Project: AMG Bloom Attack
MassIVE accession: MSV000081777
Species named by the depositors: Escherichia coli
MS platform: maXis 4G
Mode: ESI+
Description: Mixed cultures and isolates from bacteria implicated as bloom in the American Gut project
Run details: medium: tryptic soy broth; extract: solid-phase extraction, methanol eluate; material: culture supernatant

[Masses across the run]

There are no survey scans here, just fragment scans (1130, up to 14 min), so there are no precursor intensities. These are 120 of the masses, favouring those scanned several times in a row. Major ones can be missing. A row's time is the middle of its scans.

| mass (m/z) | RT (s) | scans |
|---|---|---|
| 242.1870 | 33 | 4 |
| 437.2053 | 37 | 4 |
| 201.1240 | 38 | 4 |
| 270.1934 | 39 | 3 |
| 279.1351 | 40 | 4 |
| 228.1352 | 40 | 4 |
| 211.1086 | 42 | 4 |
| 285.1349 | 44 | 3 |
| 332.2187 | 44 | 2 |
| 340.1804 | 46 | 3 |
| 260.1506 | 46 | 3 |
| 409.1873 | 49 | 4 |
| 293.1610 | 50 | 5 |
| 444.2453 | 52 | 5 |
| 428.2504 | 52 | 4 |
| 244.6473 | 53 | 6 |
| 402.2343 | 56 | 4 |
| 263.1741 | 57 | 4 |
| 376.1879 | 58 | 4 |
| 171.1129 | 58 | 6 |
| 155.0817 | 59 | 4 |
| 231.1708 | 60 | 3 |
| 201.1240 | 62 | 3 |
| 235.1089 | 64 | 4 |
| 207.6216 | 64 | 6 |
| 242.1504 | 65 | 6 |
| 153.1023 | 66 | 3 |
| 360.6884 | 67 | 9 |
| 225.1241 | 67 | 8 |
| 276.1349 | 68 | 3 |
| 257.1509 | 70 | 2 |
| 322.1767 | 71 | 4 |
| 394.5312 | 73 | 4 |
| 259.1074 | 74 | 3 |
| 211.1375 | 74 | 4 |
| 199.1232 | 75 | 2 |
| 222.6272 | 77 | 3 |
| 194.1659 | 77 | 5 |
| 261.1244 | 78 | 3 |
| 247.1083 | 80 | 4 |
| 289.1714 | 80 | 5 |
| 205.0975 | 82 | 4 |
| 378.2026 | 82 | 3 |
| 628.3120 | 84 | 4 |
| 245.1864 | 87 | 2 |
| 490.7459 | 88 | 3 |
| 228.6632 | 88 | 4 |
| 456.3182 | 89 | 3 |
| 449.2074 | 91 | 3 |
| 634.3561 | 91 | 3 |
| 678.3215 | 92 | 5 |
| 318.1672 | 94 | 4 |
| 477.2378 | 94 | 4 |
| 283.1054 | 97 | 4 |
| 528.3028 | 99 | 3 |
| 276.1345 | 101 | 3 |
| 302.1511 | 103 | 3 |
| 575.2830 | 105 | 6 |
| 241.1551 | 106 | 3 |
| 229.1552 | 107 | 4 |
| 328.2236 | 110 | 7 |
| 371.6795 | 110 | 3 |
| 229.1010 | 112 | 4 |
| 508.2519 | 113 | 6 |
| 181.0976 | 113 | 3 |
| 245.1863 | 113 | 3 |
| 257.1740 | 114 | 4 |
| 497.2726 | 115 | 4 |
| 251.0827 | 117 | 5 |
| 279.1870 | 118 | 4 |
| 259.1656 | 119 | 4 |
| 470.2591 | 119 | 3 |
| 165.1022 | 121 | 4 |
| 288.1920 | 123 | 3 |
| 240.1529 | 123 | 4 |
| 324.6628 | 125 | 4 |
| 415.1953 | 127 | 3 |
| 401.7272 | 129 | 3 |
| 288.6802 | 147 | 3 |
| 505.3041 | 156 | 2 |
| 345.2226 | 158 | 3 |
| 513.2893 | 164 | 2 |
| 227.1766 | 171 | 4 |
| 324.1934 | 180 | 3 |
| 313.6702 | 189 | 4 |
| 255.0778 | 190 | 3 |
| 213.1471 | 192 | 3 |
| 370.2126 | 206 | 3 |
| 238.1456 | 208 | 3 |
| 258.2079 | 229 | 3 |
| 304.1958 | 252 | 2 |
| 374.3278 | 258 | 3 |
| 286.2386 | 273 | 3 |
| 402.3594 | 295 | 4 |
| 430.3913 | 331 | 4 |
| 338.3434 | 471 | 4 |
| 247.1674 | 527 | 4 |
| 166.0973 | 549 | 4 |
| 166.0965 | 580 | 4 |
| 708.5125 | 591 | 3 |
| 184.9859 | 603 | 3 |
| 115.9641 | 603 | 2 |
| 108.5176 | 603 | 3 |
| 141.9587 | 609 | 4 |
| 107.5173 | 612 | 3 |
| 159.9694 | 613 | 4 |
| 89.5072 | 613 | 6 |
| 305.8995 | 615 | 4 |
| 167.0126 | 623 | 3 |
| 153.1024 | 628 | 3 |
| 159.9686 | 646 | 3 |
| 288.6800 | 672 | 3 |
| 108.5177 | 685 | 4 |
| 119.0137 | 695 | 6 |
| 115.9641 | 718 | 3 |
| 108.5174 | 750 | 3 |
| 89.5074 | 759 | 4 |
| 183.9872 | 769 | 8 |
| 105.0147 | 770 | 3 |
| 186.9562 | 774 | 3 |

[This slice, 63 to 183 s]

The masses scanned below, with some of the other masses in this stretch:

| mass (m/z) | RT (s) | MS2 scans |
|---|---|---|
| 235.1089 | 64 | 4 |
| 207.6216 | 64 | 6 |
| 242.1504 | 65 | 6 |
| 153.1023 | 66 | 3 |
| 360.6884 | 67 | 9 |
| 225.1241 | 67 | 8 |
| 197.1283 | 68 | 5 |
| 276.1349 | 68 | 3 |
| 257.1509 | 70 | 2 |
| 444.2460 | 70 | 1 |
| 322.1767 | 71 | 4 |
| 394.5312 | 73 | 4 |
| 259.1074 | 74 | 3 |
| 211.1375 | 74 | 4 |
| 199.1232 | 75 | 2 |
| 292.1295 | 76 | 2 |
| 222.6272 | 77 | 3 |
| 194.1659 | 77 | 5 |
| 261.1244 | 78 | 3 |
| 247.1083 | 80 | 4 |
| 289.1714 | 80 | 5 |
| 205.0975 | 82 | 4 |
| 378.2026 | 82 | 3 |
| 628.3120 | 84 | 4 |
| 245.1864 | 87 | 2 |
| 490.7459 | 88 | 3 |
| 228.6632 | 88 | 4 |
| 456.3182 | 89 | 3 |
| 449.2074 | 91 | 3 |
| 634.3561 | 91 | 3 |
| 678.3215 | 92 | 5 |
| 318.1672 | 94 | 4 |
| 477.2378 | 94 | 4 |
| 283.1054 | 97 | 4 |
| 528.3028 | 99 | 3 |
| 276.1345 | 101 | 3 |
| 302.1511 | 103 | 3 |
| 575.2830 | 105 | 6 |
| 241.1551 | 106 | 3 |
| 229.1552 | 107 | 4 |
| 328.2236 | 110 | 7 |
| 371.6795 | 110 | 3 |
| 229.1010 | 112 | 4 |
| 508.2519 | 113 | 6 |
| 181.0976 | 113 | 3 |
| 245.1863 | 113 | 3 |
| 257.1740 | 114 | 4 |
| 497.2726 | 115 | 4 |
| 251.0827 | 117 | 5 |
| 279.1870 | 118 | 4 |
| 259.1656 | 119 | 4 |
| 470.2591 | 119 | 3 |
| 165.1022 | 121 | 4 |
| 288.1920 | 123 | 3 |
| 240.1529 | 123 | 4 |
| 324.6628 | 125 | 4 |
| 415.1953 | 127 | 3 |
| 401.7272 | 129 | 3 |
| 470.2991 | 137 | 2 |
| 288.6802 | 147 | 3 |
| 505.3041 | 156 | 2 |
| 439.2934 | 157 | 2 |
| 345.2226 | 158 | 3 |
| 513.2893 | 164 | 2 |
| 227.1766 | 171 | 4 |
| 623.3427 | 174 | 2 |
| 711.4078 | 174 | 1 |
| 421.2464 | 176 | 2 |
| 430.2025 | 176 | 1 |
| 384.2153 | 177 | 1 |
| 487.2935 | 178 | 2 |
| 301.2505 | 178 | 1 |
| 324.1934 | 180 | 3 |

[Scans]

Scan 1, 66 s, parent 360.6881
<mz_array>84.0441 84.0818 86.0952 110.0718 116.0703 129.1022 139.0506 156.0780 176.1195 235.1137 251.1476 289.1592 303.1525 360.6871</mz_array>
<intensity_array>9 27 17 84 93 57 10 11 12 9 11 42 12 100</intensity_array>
By mass alone: 116.0703 C5H10NO2+, 86.0952 C5H12N+, 84.0818 C5H10N+.

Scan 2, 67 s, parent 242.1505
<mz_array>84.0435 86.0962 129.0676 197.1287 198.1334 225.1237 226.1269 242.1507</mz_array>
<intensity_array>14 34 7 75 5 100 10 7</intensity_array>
[M+H]+ of C11H19N3O3; a weak lead is CC(C)CC1NC(=O)C(CCC(N)=O)NC1=O or something close to it.
Assigned peaks: m/z 84.0435 C4H6NO+ (C7H14N2O2 lost) | m/z 86.0962 C5H12N+ (C6H8N2O3 lost) | m/z 197.1287 C10H17N2O2+ (CH3NO lost) | m/z 225.1237 C11H17N2O3+ (NH3 lost) | m/z 242.1507 C11H20N3O3+ (precursor)

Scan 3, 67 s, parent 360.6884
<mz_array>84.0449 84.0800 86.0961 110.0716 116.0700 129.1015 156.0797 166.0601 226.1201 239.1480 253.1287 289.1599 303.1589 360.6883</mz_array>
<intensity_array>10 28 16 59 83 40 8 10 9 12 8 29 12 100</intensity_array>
By mass alone: 116.0700 C5H10NO2+, 86.0961 C5H12N+, 84.0800 C5H10N+, 84.0449 C4H6NO+.

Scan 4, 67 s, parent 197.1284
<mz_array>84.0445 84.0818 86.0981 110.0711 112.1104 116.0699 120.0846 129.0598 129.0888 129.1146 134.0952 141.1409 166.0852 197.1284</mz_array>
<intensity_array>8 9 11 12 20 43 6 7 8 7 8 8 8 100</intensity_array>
Tentative composition C10H17N2O2+.
Assigned peaks: m/z 84.0445 C4H6NO+ (C6H11NO lost) | m/z 84.0818 C5H10N+ (C5H7NO2 lost) | m/z 112.1104 C7H14N+ (C3H3NO2 lost) | m/z 116.0699 C5H10NO2+ (C5H7N lost) | m/z 134.0952 C9H12N+ (CH5NO2 lost) | m/z 166.0852 C9H12NO2+ (CH5N lost) | m/z 197.1284 C10H17N2O2+ (precursor)

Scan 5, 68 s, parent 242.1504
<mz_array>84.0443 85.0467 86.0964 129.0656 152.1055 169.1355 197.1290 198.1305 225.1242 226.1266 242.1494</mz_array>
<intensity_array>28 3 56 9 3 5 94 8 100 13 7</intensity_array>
[M+H]+ of C11H19N3O3; a weak lead is CC(C)CC1NC(=O)C(CCC(N)=O)NC1=O or something close to it.
Assigned peaks: m/z 84.0443 C4H6NO+ (C7H14N2O2 lost) | m/z 86.0964 C5H12N+ (C6H8N2O3 lost) | m/z 129.0656 C5H9N2O2+ (C6H11NO lost) | m/z 197.1290 C10H17N2O2+ (CH3NO lost) | m/z 225.1242 C11H17N2O3+ (NH3 lost) | m/z 242.1494 C11H20N3O3+ (precursor)

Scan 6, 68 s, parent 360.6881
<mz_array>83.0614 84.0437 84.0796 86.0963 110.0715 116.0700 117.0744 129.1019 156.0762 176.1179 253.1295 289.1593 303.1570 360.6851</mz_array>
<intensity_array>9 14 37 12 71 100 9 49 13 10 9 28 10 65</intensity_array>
By mass alone: 116.0700 C5H10NO2+, 86.0963 C5H12N+, 84.0796 C5H10N+, 83.0614 C4H7N2+.

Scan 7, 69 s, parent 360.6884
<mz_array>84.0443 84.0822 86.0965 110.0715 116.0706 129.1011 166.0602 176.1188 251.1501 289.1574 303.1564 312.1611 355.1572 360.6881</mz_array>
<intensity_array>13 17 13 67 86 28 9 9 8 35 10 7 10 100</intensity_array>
By mass alone: 116.0706 C5H10NO2+, 86.0965 C5H12N+, 84.0822 C5H10N+.

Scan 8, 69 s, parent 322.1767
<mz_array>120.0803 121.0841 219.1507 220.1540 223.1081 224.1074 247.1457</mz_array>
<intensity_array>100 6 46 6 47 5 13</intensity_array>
[M+H]+ of C16H23N3O4; probably Val-Phe-Gly, CC(C)C(N)C(=O)NC(Cc1ccccc1)C(=O)NCC(=O)O or a near isomer.
Assigned peaks: m/z 120.0803 C8H10N+ | m/z 219.1507 C13H19N2O+ (C3H5NO3 lost) | m/z 223.1081 C11H15N2O3+ (C5H9NO lost) | m/z 224.1074 C15H14NO+ | m/z 247.1457 C14H19N2O2+ (C2H5NO2 lost)

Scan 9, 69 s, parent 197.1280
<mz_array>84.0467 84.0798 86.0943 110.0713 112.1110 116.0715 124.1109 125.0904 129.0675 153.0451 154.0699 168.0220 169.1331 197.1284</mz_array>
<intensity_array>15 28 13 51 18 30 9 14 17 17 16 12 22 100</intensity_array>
Tentative composition C10H17N2O2+.
Assigned peaks: m/z 84.0798 C5H10N+ (C5H7NO2 lost) | m/z 112.1110 C7H14N+ (C3H3NO2 lost) | m/z 116.0715 C5H10NO2+ (C5H7N lost) | m/z 124.1109 C8H14N+ (C2H3NO2 lost) | m/z 169.1331 C9H17N2O+ (CO lost) | m/z 197.1284 C10H17N2O2+ (precursor)

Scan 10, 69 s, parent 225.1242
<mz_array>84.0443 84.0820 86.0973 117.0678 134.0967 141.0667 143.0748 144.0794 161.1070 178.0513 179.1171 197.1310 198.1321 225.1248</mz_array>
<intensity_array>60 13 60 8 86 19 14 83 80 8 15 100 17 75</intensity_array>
Comes out with scan 2, and together they fit one molecule, C11H19N3O3, as [M+H]+ there and [M+H-NH3]+ here. So this ion is probably C11H17N2O3+.
Assigned peaks: m/z 84.0443 C4H6NO+ (C7H11NO2 lost) | m/z 84.0820 C5H10N+ (C6H7NO3 lost) | m/z 86.0973 C5H12N+ (C6H5NO3 lost) | m/z 134.0967 C9H12N+ (C2H5NO3 lost) | m/z 141.0667 C6H9N2O2+ (C5H8O lost) | m/z 144.0794 C10H10N+ | m/z 161.1070 C10H13N2+ (CH2O2 + H2O lost) | m/z 179.1171 C10H15N2O+ (CH2O2 lost) | m/z 225.1248 C11H17N2O3+ (precursor)
Candidates for C11H18N2O4 [M+H-H2O]+, with the chance of each: Pyroglutamylleucine, CC(C)CC(NC(=O)C1CCC(=O)N1)C(=O)O (17%) | CC(C)CC1NC(=O)C(CCC(=O)O)NC1=O (6%) | 3-(5-butan-2-yl-3,6-dioxopiperazin-2-yl)propanoic acid, CCC(C)C1NC(=O)C(CCC(=O)O)NC1=O (4%) | none of these (73%)

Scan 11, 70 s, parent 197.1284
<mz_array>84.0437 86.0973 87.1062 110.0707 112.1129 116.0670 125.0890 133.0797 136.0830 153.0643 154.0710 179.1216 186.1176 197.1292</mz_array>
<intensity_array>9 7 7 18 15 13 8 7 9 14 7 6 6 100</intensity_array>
Tentative composition C10H17N2O2+. A better scan would help confirm this.

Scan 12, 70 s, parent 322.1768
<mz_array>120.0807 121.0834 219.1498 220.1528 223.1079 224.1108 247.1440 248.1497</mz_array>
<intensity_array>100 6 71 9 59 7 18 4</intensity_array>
[M+H]+ of C16H23N3O4; probably Val-Phe-Gly, CC(C)C(N)C(=O)NC(Cc1ccccc1)C(=O)NCC(=O)O or a near isomer.
Assigned peaks: m/z 120.0807 C8H10N+ | m/z 219.1498 C13H19N2O+ (C3H5NO3 lost) | m/z 223.1079 C11H15N2O3+ (C5H9NO lost) | m/z 247.1440 C14H19N2O2+ (C2H5NO2 lost)

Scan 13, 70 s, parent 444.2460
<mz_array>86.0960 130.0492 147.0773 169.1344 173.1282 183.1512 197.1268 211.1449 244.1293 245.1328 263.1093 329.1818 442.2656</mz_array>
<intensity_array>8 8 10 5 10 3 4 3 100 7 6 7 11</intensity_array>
C19H34N5O7+; most likely C19H33N5O7 as [M+H]+. No structure assigned.
Assigned peaks: m/z 86.0960 C5H12N+ | m/z 130.0492 C5H8NO3+ | m/z 147.0773 C5H11N2O3+ | m/z 169.1344 C9H17N2O+ | m/z 173.1282 C8H17N2O2+ | m/z 244.1293 C10H18N3O4+ | m/z 329.1818 C14H25N4O5+ (C5H9NO2 lost)

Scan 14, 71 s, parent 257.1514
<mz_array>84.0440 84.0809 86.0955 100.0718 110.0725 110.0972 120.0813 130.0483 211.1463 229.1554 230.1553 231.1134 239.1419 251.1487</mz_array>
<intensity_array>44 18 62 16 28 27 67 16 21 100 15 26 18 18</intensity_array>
C12H21N2O4+; most likely C12H20N2O4 as [M+H]+. No structure assigned. A better scan would help confirm this.
Assigned peaks: m/z 84.0440 C4H6NO+ (C8H15NO3 lost) | m/z 84.0809 C5H10N+ (C7H11NO4 lost) | m/z 86.0955 C5H12N+ (C7H9NO4 lost) | m/z 110.0972 C7H12N+ (C5H9NO4 lost) | m/z 120.0813 C8H10N+ (C4H11NO4 lost) | m/z 130.0483 C5H8NO3+ (C7H13NO lost) | m/z 229.1554 C11H21N2O3+ (CO lost)

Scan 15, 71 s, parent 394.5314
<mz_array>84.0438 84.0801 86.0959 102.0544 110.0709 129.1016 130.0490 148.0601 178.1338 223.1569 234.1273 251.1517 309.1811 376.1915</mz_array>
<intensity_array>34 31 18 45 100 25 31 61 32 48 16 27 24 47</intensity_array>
By mass alone: 102.0544 C4H8NO2+, 86.0959 C5H12N+, 84.0801 C5H10N+.

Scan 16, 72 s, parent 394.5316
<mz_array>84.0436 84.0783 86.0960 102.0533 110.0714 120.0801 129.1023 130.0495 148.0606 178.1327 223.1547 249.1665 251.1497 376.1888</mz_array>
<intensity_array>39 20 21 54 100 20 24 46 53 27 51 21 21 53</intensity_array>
By mass alone: 102.0533 C4H8NO2+, 86.0960 C5H12N+.

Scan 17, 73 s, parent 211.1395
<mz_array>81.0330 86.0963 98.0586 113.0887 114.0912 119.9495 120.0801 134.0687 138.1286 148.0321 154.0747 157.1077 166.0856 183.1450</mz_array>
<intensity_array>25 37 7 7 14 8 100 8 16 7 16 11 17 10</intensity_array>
Losses from the precursor: CO to 183.1450, 3 H2O to 157.1077. By mass alone: 138.1286 C9H16N+, 86.0963 C5H12N+.

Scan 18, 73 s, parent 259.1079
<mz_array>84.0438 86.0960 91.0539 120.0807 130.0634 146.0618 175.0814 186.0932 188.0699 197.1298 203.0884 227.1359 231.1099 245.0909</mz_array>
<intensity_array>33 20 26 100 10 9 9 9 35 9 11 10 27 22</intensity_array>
C14H15N2O3+; most likely C14H14N2O3 as [M+H]+. No structure assigned. A better scan would help confirm this.
Assigned peaks: m/z 84.0438 C4H6NO+ (C10H9NO2 lost) | m/z 91.0539 C7H7+ (C7H8N2O3 lost) | m/z 120.0807 C8H10N+ (C6H5NO3 lost) | m/z 130.0634 C9H8N+ (C5H7NO3 lost) | m/z 188.0699 C11H10NO2+ (C3H5NO lost) | m/z 245.0909 C13H13N2O3+ (CH2 lost)

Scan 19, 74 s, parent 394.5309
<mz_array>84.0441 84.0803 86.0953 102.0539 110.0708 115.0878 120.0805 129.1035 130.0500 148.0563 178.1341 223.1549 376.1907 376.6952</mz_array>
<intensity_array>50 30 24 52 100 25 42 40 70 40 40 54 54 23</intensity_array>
By mass alone: 129.1035 C6H13N2O+, 115.0878 C5H11N2O+, 102.0539 C4H8NO2+, 86.0953 C5H12N+, 84.0803 C5H10N+.

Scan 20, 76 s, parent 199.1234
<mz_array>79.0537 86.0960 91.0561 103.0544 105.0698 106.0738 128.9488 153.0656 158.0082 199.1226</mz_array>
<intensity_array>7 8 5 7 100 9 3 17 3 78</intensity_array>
C13H15N2+; most likely C13H14N2 as [M+H]+. No structure assigned. A better scan would help confirm this.
Assigned peaks: m/z 79.0537 C6H7+ (C7H8N2 lost) | m/z 103.0544 C8H7+ (C5H8N2 lost) | m/z 105.0698 C8H9+ (C5H6N2 lost) | m/z 199.1226 C13H15N2+ (precursor)

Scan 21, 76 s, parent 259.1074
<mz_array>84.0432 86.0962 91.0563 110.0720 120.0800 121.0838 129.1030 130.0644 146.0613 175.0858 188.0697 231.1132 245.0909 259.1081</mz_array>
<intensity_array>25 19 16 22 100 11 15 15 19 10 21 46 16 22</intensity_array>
Tentative composition C14H15N2O3+.
Assigned peaks: m/z 84.0432 C4H6NO+ (C10H9NO2 lost) | m/z 120.0800 C8H10N+ (C6H5NO3 lost) | m/z 130.0644 C9H8N+ (C5H7NO3 lost) | m/z 146.0613 C9H8NO+ (C5H7NO2 lost) | m/z 175.0858 C10H11N2O+ (C4H4O2 lost) | m/z 188.0697 C11H10NO2+ (C3H5NO lost) | m/z 231.1132 C13H15N2O2+ (CO lost) | m/z 245.0909 C13H13N2O3+ (CH2 lost) | m/z 259.1081 C14H15N2O3+ (precursor)

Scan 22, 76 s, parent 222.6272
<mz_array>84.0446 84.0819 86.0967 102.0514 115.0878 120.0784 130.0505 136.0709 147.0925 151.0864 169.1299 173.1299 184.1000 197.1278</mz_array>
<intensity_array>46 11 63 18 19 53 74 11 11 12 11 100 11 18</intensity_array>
Unassigned.

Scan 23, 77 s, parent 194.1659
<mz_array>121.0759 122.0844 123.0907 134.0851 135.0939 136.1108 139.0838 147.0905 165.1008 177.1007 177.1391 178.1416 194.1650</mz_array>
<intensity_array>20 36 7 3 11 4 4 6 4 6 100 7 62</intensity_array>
C11H20N3+; most likely C11H19N3 as [M+H]+. No structure assigned.
Assigned peaks: m/z 121.0759 C7H9N2+ (C4H11N lost) | m/z 136.1108 C9H14N+ (C2H6N2 lost) | m/z 177.1391 C11H17N2+ (NH3 lost) | m/z 194.1650 C11H20N3+ (precursor)

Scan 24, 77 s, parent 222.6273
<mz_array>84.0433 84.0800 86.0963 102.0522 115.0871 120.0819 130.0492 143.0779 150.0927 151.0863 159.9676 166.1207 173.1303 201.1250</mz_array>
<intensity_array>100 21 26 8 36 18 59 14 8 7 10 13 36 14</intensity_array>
Unknown.

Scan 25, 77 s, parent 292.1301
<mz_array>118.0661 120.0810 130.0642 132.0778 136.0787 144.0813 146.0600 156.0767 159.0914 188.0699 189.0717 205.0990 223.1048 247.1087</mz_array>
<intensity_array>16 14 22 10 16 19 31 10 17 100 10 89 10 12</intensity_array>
[M+H]+ of C14H17N3O4; probably NC(CO)C(=O)NC(Cc1c[nH]c2ccccc12)C(=O)O or a near isomer.
Assigned peaks: m/z 118.0661 C8H8N+ (C6H10N2O4 lost) | m/z 120.0810 C8H10N+ (C6H8N2O4 lost) | m/z 130.0642 C9H8N+ (C5H10N2O4 lost) | m/z 132.0778 C4H10N3O2+ (C10H8O2 lost) | m/z 144.0813 C10H10N+ (C4H8N2O4 lost) | m/z 146.0600 C9H8NO+ (C5H10N2O3 lost) | m/z 156.0767 C6H10N3O2+ (C8H8O2 lost) | m/z 159.0914 C10H11N2+ (C4H7NO4 lost) | m/z 188.0699 C11H10NO2+ (C3H8N2O2 lost) | m/z 205.0990 C11H13N2O2+ (C3H5NO2 lost) | m/z 247.1087 C13H15N2O3+ (CH3NO lost)

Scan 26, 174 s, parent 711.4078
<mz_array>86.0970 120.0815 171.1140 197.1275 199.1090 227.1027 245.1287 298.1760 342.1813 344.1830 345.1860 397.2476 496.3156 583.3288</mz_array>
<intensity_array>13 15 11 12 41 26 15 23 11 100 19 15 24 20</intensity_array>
By mass alone: 86.0970 C5H12N+.

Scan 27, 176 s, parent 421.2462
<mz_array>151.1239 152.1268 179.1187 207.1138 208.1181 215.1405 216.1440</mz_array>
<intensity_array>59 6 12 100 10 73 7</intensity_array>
C21H33N4O5+; most likely C21H32N4O5 as [M+H]+. No structure assigned.
Assigned peaks: m/z 151.1239 C9H15N2+ | m/z 179.1187 C10H15N2O+ | m/z 207.1138 C11H15N2O2+ | m/z 215.1405 C10H19N2O3+

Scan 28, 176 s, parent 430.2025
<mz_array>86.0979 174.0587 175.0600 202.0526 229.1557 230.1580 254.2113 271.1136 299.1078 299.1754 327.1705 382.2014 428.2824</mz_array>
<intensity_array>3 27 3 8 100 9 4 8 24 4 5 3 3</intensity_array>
C19H32N3O6S+; most likely C19H31N3O6S as [M+H]+. No structure assigned.
Assigned peaks: m/z 174.0587 C7H12NO2S+ | m/z 202.0526 C8H12NO3S+ | m/z 229.1557 C11H21N2O3+ | m/z 254.2113 C15H28NO2+ (C4H4N2O4S lost) | m/z 299.1754 C18H23N2O2+

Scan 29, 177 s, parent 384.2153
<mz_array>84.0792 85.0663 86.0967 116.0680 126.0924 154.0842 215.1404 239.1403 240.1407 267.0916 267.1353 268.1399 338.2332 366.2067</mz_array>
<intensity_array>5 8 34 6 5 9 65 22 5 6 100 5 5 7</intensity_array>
By mass alone: 86.0967 C5H12N+, 85.0663 C5H9O+, 84.0792 C5H10N+.

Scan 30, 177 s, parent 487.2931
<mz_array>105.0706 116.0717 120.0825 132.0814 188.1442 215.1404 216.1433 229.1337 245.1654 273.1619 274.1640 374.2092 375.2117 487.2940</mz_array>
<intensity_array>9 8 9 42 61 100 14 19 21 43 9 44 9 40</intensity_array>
C26H39N4O5+; most likely C26H38N4O5 as [M+H]+. No structure assigned.
Assigned peaks: m/z 105.0706 C8H9+ | m/z 116.0717 C5H10NO2+ | m/z 132.0814 C9H10N+ | m/z 188.1442 C13H18N+ | m/z 215.1404 C10H19N2O3+ | m/z 229.1337 C14H17N2O+ | m/z 245.1654 C15H21N2O+ | m/z 273.1619 C16H21N2O2+ | m/z 487.2940 C26H39N4O5+ (precursor)

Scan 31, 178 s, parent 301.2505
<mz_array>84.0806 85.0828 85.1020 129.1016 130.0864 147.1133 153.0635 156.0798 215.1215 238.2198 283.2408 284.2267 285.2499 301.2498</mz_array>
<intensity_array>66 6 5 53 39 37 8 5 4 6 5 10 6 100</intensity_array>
[M+H]+ of C16H32N2O3; probably Lys-C10:0, CCCCCCCCCC(=O)NC(CCCCN)C(=O)O or a near isomer. A better scan would help confirm this.
Assigned peaks: m/z 84.0806 C5H10N+ | m/z 85.1020 C6H13+ | m/z 129.1016 C6H13N2O+ (C10H20O2 lost) | m/z 130.0864 C6H12NO2+ (C10H21NO lost) | m/z 147.1133 C6H15N2O2+ (C10H18O lost) | m/z 283.2408 C16H31N2O2+ (H2O lost) | m/z 301.2498 C16H33N2O3+ (precursor)
Candidates for C16H32N2O3 [M+H]+, with the chance of each: Lys-C10:0, CCCCCCCCCC(=O)NC(CCCCN)C(=O)O (45%) | C10:0 N-Acyl Lysine, CCCCCCCCCC(=O)NCCCCC(N)C(=O)O (3%) | none of these (52%)

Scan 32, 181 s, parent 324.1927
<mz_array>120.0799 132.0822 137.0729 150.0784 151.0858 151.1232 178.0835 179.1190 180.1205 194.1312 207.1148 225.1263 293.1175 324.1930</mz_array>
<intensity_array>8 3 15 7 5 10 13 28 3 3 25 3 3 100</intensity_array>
C16H26N3O4+; most likely C16H25N3O4 as [M+H]+. No structure assigned.
Assigned peaks: m/z 120.0799 C8H10N+ | m/z 132.0822 C9H10N+ (C7H16N2O4 lost) | m/z 151.0858 C8H11N2O+ (C8H15NO3 lost) | m/z 151.1232 C9H15N2+ (C7H11NO4 lost) | m/z 178.0835 C5H12N3O4+ (C11H14 lost) | m/z 179.1190 C10H15N2O+ (C6H11NO3 lost) | m/z 207.1148 C11H15N2O2+ (C5H11NO2 lost) | m/z 324.1930 C16H26N3O4+ (precursor)

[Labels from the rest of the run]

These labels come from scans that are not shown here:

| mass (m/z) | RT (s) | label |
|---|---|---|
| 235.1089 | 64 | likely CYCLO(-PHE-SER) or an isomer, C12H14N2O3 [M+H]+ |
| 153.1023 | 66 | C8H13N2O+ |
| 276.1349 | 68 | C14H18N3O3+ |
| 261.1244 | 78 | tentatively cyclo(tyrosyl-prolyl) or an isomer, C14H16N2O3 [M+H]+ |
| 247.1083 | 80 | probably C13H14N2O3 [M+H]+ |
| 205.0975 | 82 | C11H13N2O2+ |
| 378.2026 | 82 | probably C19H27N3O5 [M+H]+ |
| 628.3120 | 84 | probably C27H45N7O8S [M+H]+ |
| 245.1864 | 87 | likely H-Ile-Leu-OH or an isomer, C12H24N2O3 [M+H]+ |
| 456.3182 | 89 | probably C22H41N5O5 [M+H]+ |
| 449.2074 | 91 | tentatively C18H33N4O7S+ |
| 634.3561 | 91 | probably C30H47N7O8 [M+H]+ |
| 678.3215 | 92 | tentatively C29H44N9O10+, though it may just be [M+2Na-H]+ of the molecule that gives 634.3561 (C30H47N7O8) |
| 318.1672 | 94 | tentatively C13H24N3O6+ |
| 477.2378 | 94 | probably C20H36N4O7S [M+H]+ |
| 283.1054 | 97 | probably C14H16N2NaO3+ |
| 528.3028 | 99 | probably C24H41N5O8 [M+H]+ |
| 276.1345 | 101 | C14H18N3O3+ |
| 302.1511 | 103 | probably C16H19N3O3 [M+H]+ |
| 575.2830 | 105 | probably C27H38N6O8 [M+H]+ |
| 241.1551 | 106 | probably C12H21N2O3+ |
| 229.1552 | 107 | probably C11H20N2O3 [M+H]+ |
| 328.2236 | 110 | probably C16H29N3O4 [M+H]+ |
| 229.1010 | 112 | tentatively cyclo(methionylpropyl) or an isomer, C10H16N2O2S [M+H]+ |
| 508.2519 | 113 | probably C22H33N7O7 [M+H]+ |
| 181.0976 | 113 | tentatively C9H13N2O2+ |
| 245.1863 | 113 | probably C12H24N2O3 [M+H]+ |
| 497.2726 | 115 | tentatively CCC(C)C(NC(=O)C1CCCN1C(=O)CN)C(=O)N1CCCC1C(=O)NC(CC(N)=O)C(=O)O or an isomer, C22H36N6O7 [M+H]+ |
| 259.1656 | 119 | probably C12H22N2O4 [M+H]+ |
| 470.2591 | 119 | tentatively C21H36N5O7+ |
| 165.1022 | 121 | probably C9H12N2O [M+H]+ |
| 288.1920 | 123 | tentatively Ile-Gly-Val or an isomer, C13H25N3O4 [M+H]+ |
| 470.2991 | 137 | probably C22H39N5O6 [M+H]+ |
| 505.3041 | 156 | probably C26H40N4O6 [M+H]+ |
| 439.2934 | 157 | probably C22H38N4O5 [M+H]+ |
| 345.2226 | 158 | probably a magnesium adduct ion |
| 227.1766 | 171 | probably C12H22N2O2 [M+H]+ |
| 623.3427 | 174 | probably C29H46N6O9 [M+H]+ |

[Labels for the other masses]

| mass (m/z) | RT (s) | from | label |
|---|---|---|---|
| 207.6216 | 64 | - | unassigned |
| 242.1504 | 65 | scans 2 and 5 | tentatively CC(C)CC1NC(=O)C(CCC(N)=O)NC1=O or an isomer, C11H19N3O3 [M+H]+ |
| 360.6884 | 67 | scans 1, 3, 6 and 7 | unassigned |
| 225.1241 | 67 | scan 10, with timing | probably [M+H-NH3]+ of the molecule that gives 242.1504 (tentatively CC(C)CC1NC(=O)C(CCC(N)=O)NC1=O or an isomer) |
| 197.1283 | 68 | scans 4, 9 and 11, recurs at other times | tentatively C10H17N2O2+ (perhaps background, or a peak's tail) |
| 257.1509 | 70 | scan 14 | probably C12H20N2O4 [M+H]+ |
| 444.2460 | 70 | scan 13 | probably C19H33N5O7 [M+H]+ |
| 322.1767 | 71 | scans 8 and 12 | likely Val-Phe-Gly or an isomer, C16H23N3O4 [M+H]+ |
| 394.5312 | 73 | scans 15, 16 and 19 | unassigned |
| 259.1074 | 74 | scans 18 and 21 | probably C14H14N2O3 [M+H]+ |
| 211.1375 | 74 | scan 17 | unassigned |
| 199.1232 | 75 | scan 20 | probably C13H14N2 [M+H]+ |
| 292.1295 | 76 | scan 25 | likely NC(CO)C(=O)NC(Cc1c[nH]c2ccccc12)C(=O)O or an isomer, C14H17N3O4 [M+H]+ |
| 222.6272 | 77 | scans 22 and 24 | unassigned |
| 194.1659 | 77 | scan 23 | probably C11H19N3 [M+H]+ |
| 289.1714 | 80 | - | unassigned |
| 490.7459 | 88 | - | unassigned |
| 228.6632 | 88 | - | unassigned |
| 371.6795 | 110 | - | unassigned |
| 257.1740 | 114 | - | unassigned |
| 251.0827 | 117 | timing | probably [M+Na]+ of the molecule that gives 229.1010 (tentatively cyclo(methionylpropyl) or an isomer) |
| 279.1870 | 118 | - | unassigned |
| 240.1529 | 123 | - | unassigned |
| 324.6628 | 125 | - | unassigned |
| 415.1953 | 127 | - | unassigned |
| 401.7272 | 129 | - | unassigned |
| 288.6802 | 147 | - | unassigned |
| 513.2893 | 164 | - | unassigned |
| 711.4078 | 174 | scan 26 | unassigned |
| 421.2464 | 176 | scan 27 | probably C21H32N4O5 [M+H]+ |
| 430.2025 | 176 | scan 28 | probably C19H31N3O6S [M+H]+ |
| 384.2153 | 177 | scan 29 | unassigned |
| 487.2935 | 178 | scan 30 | probably C26H38N4O5 [M+H]+ |
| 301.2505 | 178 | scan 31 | likely Lys-C10:0 or an isomer, C16H32N2O3 [M+H]+ |
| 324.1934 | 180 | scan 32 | probably C16H25N3O4 [M+H]+ |

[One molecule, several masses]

- At 65 s, 2 masses probably come from one molecule, tentatively CC(C)CC1NC(=O)C(CCC(N)=O)NC1=O or an isomer (C11H19N3O3): 242.1504 [M+H]+ and 225.1241 [M+H-NH3]+.
- At 112 s, 2 masses probably come from one molecule, tentatively cyclo(methionylpropyl) or an isomer (C10H16N2O2S): 229.1010 [M+H]+ and 251.0827 [M+Na]+.